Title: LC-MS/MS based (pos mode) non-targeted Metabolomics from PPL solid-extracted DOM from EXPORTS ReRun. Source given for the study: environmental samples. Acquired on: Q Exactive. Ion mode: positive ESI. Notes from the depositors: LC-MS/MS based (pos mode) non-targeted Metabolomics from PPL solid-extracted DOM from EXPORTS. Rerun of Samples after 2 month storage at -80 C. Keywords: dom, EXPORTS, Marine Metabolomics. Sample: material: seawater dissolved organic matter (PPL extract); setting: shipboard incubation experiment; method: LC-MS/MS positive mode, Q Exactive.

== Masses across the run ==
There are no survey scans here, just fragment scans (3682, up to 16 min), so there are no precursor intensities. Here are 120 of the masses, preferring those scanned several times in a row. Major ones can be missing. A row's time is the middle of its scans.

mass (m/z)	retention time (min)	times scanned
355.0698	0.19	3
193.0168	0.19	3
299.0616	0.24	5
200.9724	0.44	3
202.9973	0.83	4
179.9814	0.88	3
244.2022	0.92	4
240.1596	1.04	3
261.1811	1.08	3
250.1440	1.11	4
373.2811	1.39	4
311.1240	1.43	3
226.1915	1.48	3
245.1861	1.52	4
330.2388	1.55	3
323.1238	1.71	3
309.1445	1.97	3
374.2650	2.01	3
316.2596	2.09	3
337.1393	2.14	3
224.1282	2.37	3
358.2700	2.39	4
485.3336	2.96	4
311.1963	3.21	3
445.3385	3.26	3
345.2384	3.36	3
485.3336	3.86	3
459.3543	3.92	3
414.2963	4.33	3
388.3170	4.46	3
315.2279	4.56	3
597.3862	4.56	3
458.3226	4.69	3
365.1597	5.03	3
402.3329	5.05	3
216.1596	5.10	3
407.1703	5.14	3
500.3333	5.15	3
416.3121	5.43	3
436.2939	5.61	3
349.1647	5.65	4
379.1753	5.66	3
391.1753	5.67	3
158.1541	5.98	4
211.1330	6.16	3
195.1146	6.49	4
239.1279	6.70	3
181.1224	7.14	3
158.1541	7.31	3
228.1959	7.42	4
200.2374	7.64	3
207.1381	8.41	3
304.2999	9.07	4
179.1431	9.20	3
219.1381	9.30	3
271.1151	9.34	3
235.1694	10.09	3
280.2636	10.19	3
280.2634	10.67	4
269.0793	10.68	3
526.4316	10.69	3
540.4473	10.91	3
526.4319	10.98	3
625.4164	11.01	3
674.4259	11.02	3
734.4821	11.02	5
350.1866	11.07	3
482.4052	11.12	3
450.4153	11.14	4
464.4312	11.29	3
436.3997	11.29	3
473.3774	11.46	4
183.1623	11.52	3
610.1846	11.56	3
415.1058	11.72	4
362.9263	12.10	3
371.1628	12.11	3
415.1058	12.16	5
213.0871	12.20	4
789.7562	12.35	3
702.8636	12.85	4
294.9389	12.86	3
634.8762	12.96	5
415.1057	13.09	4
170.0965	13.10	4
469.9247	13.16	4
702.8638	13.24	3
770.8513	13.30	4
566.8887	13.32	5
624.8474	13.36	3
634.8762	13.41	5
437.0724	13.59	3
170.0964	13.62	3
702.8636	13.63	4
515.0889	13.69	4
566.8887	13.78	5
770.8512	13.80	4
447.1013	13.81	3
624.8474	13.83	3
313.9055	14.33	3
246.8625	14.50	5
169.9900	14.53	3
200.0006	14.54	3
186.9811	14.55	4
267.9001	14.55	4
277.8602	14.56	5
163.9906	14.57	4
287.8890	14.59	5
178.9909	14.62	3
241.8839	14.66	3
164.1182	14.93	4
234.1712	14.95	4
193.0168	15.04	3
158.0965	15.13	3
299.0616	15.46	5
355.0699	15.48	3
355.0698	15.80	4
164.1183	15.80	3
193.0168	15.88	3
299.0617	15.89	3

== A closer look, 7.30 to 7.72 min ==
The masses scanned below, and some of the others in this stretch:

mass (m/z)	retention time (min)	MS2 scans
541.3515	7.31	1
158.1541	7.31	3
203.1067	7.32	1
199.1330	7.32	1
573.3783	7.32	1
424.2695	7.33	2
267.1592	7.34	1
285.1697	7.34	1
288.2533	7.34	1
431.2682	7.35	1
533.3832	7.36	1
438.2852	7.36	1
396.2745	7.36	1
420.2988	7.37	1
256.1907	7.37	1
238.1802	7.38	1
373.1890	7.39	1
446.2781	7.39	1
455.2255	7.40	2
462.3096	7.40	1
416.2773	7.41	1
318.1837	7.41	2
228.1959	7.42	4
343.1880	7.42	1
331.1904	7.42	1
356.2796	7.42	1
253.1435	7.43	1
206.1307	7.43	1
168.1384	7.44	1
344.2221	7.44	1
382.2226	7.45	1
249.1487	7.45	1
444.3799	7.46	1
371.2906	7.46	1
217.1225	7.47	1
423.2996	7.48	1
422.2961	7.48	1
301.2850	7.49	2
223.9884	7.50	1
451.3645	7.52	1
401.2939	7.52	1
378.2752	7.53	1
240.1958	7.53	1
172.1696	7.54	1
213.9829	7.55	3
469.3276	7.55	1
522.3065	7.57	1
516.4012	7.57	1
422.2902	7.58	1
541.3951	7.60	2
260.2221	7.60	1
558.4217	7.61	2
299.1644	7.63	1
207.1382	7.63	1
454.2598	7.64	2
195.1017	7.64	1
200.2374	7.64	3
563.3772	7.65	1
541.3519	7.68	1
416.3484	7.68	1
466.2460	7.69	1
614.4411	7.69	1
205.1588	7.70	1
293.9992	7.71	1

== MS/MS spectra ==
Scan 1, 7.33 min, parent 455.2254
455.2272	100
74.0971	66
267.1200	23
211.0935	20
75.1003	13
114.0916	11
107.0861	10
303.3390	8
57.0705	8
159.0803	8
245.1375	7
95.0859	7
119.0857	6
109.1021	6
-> Low-mass fragments fit 119.0857 C9H11+, 114.0916 C6H12NO+, 107.0861 C8H11+, 95.0859 C7H11+, 74.0971 C4H12N+, 57.0705 C4H9+. No confident formula. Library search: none.

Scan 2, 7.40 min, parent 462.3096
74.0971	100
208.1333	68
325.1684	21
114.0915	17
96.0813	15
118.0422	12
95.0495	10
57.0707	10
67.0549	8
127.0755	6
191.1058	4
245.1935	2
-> Low-mass fragments fit 127.0755 C7H11O2+, 114.0915 C6H12NO+, 96.0813 C6H10N+, 95.0495 C6H7O+, 74.0971 C4H12N+. No confident formula. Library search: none.

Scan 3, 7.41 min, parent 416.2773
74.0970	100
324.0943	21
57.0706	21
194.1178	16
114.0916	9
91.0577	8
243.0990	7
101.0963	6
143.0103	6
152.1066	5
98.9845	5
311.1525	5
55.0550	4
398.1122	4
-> Ion formula C18H43NO7P+; adduct and structure open. Likely class: Organic phosphoric acids and derivatives.
Assigned peaks: 194.1178: C11H16NO2+; 152.1066: C9H14NO+; 143.0103: C2H8O5P+; 101.0963: C6H13O+; 98.9845: H4O4P+; 57.0706: C4H9+; 55.0550: C4H7+

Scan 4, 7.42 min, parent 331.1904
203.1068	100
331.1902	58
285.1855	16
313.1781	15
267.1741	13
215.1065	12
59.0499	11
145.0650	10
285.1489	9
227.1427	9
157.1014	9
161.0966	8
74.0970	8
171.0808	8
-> Likely 15-Hydroxy-7-oxodehydroabietic acid, CC(C)(O)c1ccc2c(c1)C(=O)CC1C(C)(C(=O)O)CCCC21C or a close isomer (C20H26O4, [M+H]+). Likely class: Prenol lipids.
Possible structures for C20H26O4 [M+H]+ (probability): 15-Hydroxy-7-oxodehydroabietic acid, CC(C)(O)c1ccc2c(c1)C(=O)CC1C(C)(C(=O)O)CCCC21C: 0.41; C=C1C(=O)C23CCC4C(C)(C(=O)O)CCCC4(C)C2=CCC1(O)C3: 0.04; something else: 0.55
Assigned peaks: 331.1902: C20H27O4+ (precursor); 285.1855: C19H25O2+; 285.1489: C18H21O3+; 215.1065: C14H15O2+; 203.1068: C13H15O2+; 171.0808: C12H11O+; 161.0966: C11H13O+; 157.1014: C12H13+; 145.0650: C10H9O+; 59.0499: C3H7O+

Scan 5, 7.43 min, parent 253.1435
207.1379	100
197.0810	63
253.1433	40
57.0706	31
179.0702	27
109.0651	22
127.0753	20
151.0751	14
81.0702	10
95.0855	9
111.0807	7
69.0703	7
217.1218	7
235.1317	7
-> Likely formula C14H20O4 ([M+H]+, ion C14H21O4+).
Assigned peaks: 253.1433: C14H21O4+ (precursor); 207.1379: C13H19O2+; 197.0810: C10H13O4+; 179.0702: C10H11O3+; 151.0751: C9H11O2+; 127.0753: C7H11O2+; 111.0807: C7H11O+; 109.0651: C7H9O+; 95.0855: C7H11+; 81.0702: C6H9+; 69.0703: C5H9+; 57.0706: C4H9+

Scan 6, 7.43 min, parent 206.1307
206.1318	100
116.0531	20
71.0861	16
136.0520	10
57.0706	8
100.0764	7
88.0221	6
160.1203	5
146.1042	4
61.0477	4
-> Low-mass fragments fit 100.0764 C5H10NO+, 71.0861 C5H11+. No confident formula. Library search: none.

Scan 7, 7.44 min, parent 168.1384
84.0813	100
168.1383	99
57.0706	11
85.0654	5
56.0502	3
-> Likely formula C10H17NO ([M+H]+, ion C10H18NO+).
Assigned peaks: 168.1383: C10H18NO+ (precursor); 85.0654: C5H9O+; 84.0813: C5H10N+; 57.0706: C4H9+

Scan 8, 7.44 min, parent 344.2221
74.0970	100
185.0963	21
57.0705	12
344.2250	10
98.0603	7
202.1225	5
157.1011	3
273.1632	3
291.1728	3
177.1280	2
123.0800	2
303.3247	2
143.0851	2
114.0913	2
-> Tentative composition C21H30NO3+.
Assigned peaks: 344.2250: C21H30NO3+ (precursor); 202.1225: C13H16NO+; 185.0963: C13H13O+; 98.0603: C5H8NO+; 74.0970: C4H12N+; 57.0705: C4H9+

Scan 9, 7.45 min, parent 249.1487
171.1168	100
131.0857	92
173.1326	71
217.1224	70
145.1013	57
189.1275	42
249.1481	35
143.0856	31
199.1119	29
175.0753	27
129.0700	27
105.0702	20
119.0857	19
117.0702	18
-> Likely formula C15H20O3 ([M+H]+, ion C15H21O3+).
Assigned peaks: 249.1481: C15H21O3+ (precursor); 217.1224: C14H17O2+; 199.1119: C14H15O+; 189.1275: C13H17O+; 175.0753: C11H11O2+; 173.1326: C13H17+; 171.1168: C13H15+; 145.1013: C11H13+; 143.0856: C11H11+; 131.0857: C10H11+; 129.0700: C10H9+; 119.0857: C9H11+; 117.0702: C9H9+; 105.0702: C8H9+

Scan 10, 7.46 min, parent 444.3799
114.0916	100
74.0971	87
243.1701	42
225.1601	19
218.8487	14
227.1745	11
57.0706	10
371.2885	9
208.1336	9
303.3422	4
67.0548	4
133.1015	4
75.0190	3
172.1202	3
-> Low-mass fragments fit 114.0916 C6H12NO+, 74.0971 C4H12N+. No confident formula. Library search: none.

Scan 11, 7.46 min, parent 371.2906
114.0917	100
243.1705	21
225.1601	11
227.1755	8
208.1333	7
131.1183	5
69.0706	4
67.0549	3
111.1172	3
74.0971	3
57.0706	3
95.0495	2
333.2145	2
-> Ion formula C20H39N2O4+; adduct and structure open.
Assigned peaks: 243.1705: C12H23N2O3+; 227.1755: C12H23N2O2+; 225.1601: C12H21N2O2+; 131.1183: C6H15N2O+; 114.0917: C6H12NO+; 69.0706: C5H9+

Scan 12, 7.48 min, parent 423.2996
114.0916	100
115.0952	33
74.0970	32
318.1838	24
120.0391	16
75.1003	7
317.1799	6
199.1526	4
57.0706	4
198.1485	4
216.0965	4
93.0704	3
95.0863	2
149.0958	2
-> Low-mass fragments fit 114.0916 C6H12NO+, 74.0970 C4H12N+. No confident formula. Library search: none.

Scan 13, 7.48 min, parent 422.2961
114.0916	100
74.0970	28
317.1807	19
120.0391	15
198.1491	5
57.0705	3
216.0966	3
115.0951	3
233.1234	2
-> Low-mass fragments fit 114.0916 C6H12NO+, 74.0970 C4H12N+. No confident formula. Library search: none.

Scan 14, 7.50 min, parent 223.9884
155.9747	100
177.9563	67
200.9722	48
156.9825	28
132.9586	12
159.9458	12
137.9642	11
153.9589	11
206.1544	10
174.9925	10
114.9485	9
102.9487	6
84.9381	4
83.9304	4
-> Likely inorganic or metal-containing ion.

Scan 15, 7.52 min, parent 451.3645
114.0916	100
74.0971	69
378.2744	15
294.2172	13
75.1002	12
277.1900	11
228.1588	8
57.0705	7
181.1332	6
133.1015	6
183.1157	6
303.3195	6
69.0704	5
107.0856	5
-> Low-mass fragments fit 133.1015 C10H13+, 114.0916 C6H12NO+, 74.0971 C4H12N+, 69.0704 C5H9+, 57.0705 C4H9+. Tentative formulas, best first: C25H47N4O3+ 0.16. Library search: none.

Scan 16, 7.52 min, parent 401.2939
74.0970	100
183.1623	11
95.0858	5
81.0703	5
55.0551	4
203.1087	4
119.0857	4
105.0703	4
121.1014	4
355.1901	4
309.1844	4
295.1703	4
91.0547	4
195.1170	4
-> Low-mass fragments fit 95.0858 C7H11+, 74.0970 C4H12N+. No confident formula. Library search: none.

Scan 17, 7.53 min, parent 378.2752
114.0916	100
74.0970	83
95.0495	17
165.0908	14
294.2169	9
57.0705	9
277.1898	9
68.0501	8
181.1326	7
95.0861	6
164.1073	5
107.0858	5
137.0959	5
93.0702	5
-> Tentative formulas, best first: C21H36N3O3+ 0.71. If right, neutral C21H35N3O3, [M+H]+. Under C21H36N3O3+: assigned product ions: 165.0908 C10H13O2+, 164.1073 C10H14NO+, 137.0959 C9H13O+, 114.0916 C6H12NO+, 107.0858 C8H11+, 95.0861 C7H11+, 95.0495 C6H7O+, 93.0702 C7H9+, 74.0970 C4H12N+, 68.0501 C4H6N+, 57.0705 C4H9+. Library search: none.

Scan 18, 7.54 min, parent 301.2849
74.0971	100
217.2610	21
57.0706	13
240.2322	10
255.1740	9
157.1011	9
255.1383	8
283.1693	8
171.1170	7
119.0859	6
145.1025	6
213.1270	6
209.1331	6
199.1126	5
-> Tentative composition C17H37N2O2+. A better scan would help confirm this.
Assigned peaks: 240.2322: C15H30NO+; 145.1025: C11H13+; 119.0859: C9H11+; 74.0971: C4H12N+; 57.0706: C4H9+

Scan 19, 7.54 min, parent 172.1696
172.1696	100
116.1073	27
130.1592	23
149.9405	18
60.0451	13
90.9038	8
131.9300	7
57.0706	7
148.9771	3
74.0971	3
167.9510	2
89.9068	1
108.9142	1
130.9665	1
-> Tentatively N,N-Dibutylacetamide, CCCCN(CCCC)C(C)=O (C10H21NO, [M+H]+). Likely class: Carboxylic acids and derivatives.
Possible structures for C10H21NO [M+H]+ (probability): N,N-Dibutylacetamide, CCCCN(CCCC)C(C)=O: 0.64; something else: 0.36
Assigned peaks: 172.1696: C10H22NO+ (precursor); 130.1592: C8H20N+; 116.1073: C6H14NO+; 74.0971: C4H12N+; 60.0451: C2H6NO+; 57.0706: C4H9+

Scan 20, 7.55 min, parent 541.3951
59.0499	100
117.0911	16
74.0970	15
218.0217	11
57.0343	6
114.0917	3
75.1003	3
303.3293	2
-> [M+H]+ of C27H56O10, probably PPG (9), CC(O)COC(C)COC(C)COC(C)COC(C)COC(C)COC(C)COC(C)COC(C)CO.
Possible structures for C27H56O10 [M+H]+ (probability): PPG (9), CC(O)COC(C)COC(C)COC(C)COC(C)COC(C)COC(C)COC(C)COC(C)CO: 0.71; something else: 0.29
Assigned peaks: 117.0911: C6H13O2+; 59.0499: C3H7O+; 57.0343: C3H5O+

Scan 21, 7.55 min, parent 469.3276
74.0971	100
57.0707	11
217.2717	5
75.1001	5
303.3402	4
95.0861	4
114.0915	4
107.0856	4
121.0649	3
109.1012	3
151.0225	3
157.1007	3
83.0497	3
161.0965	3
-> Tentative formulas, best first: C25H45N2O6+ 0.64. Under C25H45N2O6+: peaks explained: 95.0861 C7H11+, 74.0971 C4H12N+, 57.0707 C4H9+. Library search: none.

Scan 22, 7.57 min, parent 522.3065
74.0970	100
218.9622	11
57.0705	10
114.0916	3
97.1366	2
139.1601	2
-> Tentative composition C28H44NO8+.
Assigned peaks: 74.0970: C4H12N+; 57.0705: C4H9+

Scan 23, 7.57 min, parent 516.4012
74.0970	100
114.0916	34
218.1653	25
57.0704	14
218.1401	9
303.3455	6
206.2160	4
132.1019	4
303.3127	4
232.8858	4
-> Low-mass fragments fit 114.0916 C6H12NO+, 74.0970 C4H12N+, 57.0704 C4H9+. Tentative formulas, best first: C27H54N3O6+ 0.34. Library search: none.

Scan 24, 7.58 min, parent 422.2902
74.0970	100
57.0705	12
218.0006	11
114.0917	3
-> Tentative composition C24H40NO5+.
Assigned peaks: 74.0970: C4H12N+; 57.0705: C4H9+

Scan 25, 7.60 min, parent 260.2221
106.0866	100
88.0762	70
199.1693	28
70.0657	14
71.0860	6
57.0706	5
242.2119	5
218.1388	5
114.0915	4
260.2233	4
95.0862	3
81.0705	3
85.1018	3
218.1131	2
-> [M+H]+ of C14H29NO3, probably N,N-bis(2-hydroxyethyl)decanamide, CCCCCCCCCC(=O)N(CCO)CCO.
Possible structures for C14H29NO3 [M+H]+ (probability): N,N-bis(2-hydroxyethyl)decanamide, CCCCCCCCCC(=O)N(CCO)CCO: 0.76; something else: 0.24
Assigned peaks: 260.2233: C14H30NO3+ (precursor); 242.2119: C14H28NO2+; 199.1693: C12H23O2+; 114.0915: C6H12NO+; 106.0866: C4H12NO2+; 88.0762: C4H10NO+; 71.0860: C5H11+; 70.0657: C4H8N+; 57.0706: C4H9+

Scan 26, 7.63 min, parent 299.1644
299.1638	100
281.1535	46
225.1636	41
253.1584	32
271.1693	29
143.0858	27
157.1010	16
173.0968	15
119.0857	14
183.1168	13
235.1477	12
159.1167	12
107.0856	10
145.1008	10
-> Ion formula C19H23O3+; adduct and structure open.
Assigned peaks: 299.1638: C19H23O3+ (precursor); 271.1693: C18H23O2+; 225.1636: C17H21+; 183.1168: C14H15+; 173.0968: C12H13O+; 159.1167: C12H15+; 157.1010: C12H13+; 145.1008: C11H13+; 143.0858: C11H11+; 119.0857: C9H11+; 107.0856: C8H11+

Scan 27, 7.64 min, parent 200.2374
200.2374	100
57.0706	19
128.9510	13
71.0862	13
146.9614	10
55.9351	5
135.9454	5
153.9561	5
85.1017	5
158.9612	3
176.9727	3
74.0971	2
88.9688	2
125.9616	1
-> Ion formula C13H30N+; adduct and structure open.

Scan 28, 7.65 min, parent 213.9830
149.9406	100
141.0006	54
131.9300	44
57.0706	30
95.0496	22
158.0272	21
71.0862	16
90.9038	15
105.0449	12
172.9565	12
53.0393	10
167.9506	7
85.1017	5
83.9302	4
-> Likely inorganic or metal-containing ion. A better scan would help confirm this.

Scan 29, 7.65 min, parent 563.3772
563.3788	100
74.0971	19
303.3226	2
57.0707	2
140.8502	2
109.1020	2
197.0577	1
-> Elutes with scan 20, and together they fit one molecule, C27H56O10, as [M+H]+ there and [M+Na]+ here. The ion is then C27H56NaO10+.

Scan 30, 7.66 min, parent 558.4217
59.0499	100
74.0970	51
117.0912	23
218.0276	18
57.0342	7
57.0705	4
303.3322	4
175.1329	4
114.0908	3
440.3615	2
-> Appears at about the same time as scan 20, and together they fit one molecule, C27H56O10, as [M+H]+ there and [M+NH4]+ here. So this ion is probably C27H60NO10+.
Assigned peaks: 117.0912: C6H13O2+; 59.0499: C3H7O+; 57.0705: C4H9+; 57.0342: C3H5O+

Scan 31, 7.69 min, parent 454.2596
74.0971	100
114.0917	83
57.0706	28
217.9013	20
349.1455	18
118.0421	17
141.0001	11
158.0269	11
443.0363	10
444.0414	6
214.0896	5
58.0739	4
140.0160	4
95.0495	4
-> Low-mass fragments fit 114.0917 C6H12NO+, 74.0971 C4H12N+. No confident formula. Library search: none.

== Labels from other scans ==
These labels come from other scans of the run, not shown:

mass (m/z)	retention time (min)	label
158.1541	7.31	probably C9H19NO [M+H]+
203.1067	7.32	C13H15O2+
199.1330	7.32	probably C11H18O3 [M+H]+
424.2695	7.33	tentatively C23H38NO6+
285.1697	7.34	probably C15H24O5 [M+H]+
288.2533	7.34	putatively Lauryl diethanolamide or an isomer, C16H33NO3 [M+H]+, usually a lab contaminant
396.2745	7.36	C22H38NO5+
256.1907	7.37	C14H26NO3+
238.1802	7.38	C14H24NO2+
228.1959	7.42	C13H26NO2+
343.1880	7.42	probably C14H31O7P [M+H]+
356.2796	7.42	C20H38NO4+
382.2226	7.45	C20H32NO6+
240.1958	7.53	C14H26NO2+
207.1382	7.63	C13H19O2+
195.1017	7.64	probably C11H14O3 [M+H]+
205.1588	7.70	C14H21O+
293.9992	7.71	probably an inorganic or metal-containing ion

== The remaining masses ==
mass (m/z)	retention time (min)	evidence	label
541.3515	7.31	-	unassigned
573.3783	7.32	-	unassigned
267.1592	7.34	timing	probably [M+H-H2O]+ of the molecule that gives 285.1697 (C15H24O5)
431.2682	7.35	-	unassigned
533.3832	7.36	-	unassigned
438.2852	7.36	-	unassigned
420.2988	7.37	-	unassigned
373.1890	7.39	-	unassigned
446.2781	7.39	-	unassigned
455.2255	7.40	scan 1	unassigned
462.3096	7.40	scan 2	unassigned
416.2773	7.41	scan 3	C18H43NO7P+
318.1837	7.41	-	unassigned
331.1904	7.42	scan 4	likely 15-Hydroxy-7-oxodehydroabietic acid or an isomer, C20H26O4 [M+H]+
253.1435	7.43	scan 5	probably C14H20O4 [M+H]+
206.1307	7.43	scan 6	unassigned
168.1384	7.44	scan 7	probably C10H17NO [M+H]+
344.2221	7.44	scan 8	tentatively C21H30NO3+
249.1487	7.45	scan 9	probably C15H20O3 [M+H]+
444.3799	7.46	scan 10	unassigned
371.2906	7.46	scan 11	C20H39N2O4+
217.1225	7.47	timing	probably [M+H-2H2O]+ of the molecule that gives 253.1435 (C14H20O4)
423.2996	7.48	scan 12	unassigned
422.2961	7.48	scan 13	unassigned
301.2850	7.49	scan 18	tentatively C17H37N2O2+
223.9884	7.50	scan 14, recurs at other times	probably an inorganic or metal-containing ion (perhaps background, or a peak's tail)
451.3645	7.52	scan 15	unassigned
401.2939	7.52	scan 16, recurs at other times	unassigned (perhaps background, or a peak's tail)
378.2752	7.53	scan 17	unassigned
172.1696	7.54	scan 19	tentatively N,N-Dibutylacetamide, C10H21NO [M+H]+, usually a lab contaminant
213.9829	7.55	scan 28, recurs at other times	probably an inorganic or metal-containing ion (perhaps background, or a peak's tail)
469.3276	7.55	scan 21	unassigned
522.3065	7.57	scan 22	tentatively C28H44NO8+
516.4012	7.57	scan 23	unassigned
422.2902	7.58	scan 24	tentatively C24H40NO5+
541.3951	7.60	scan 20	likely PPG (9), C27H56O10 [M+H]+, usually a lab contaminant
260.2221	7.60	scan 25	likely N,N-bis(2-hydroxyethyl)decanamide, C14H29NO3 [M+H]+, usually a lab contaminant
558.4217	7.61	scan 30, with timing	probably [M+NH4]+ of the molecule that gives 541.3951 (likely PPG (9)), usually a lab contaminant
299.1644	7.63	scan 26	C19H23O3+
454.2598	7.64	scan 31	unassigned
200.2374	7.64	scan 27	probably C13H30N+
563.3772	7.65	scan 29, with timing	probably [M+Na]+ of the molecule that gives 541.3951 (likely PPG (9)), usually a lab contaminant
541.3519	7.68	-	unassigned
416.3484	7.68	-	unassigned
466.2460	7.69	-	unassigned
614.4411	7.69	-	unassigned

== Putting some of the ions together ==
- At 7.34 min, 2 masses probably come from one molecule, C15H24O5: 285.1697 [M+H]+ and 267.1592 [M+H-H2O]+.
- At 7.43 min, 2 masses probably come from one molecule, C14H20O4: 253.1435 [M+H]+ and 217.1225 [M+H-2H2O]+.
- At 7.60 min, 3 masses probably come from one molecule, likely PPG (9) (C27H56O10), usually a lab contaminant: 541.3951 [M+H]+, 563.3772 [M+Na]+ and 558.4217 [M+NH4]+.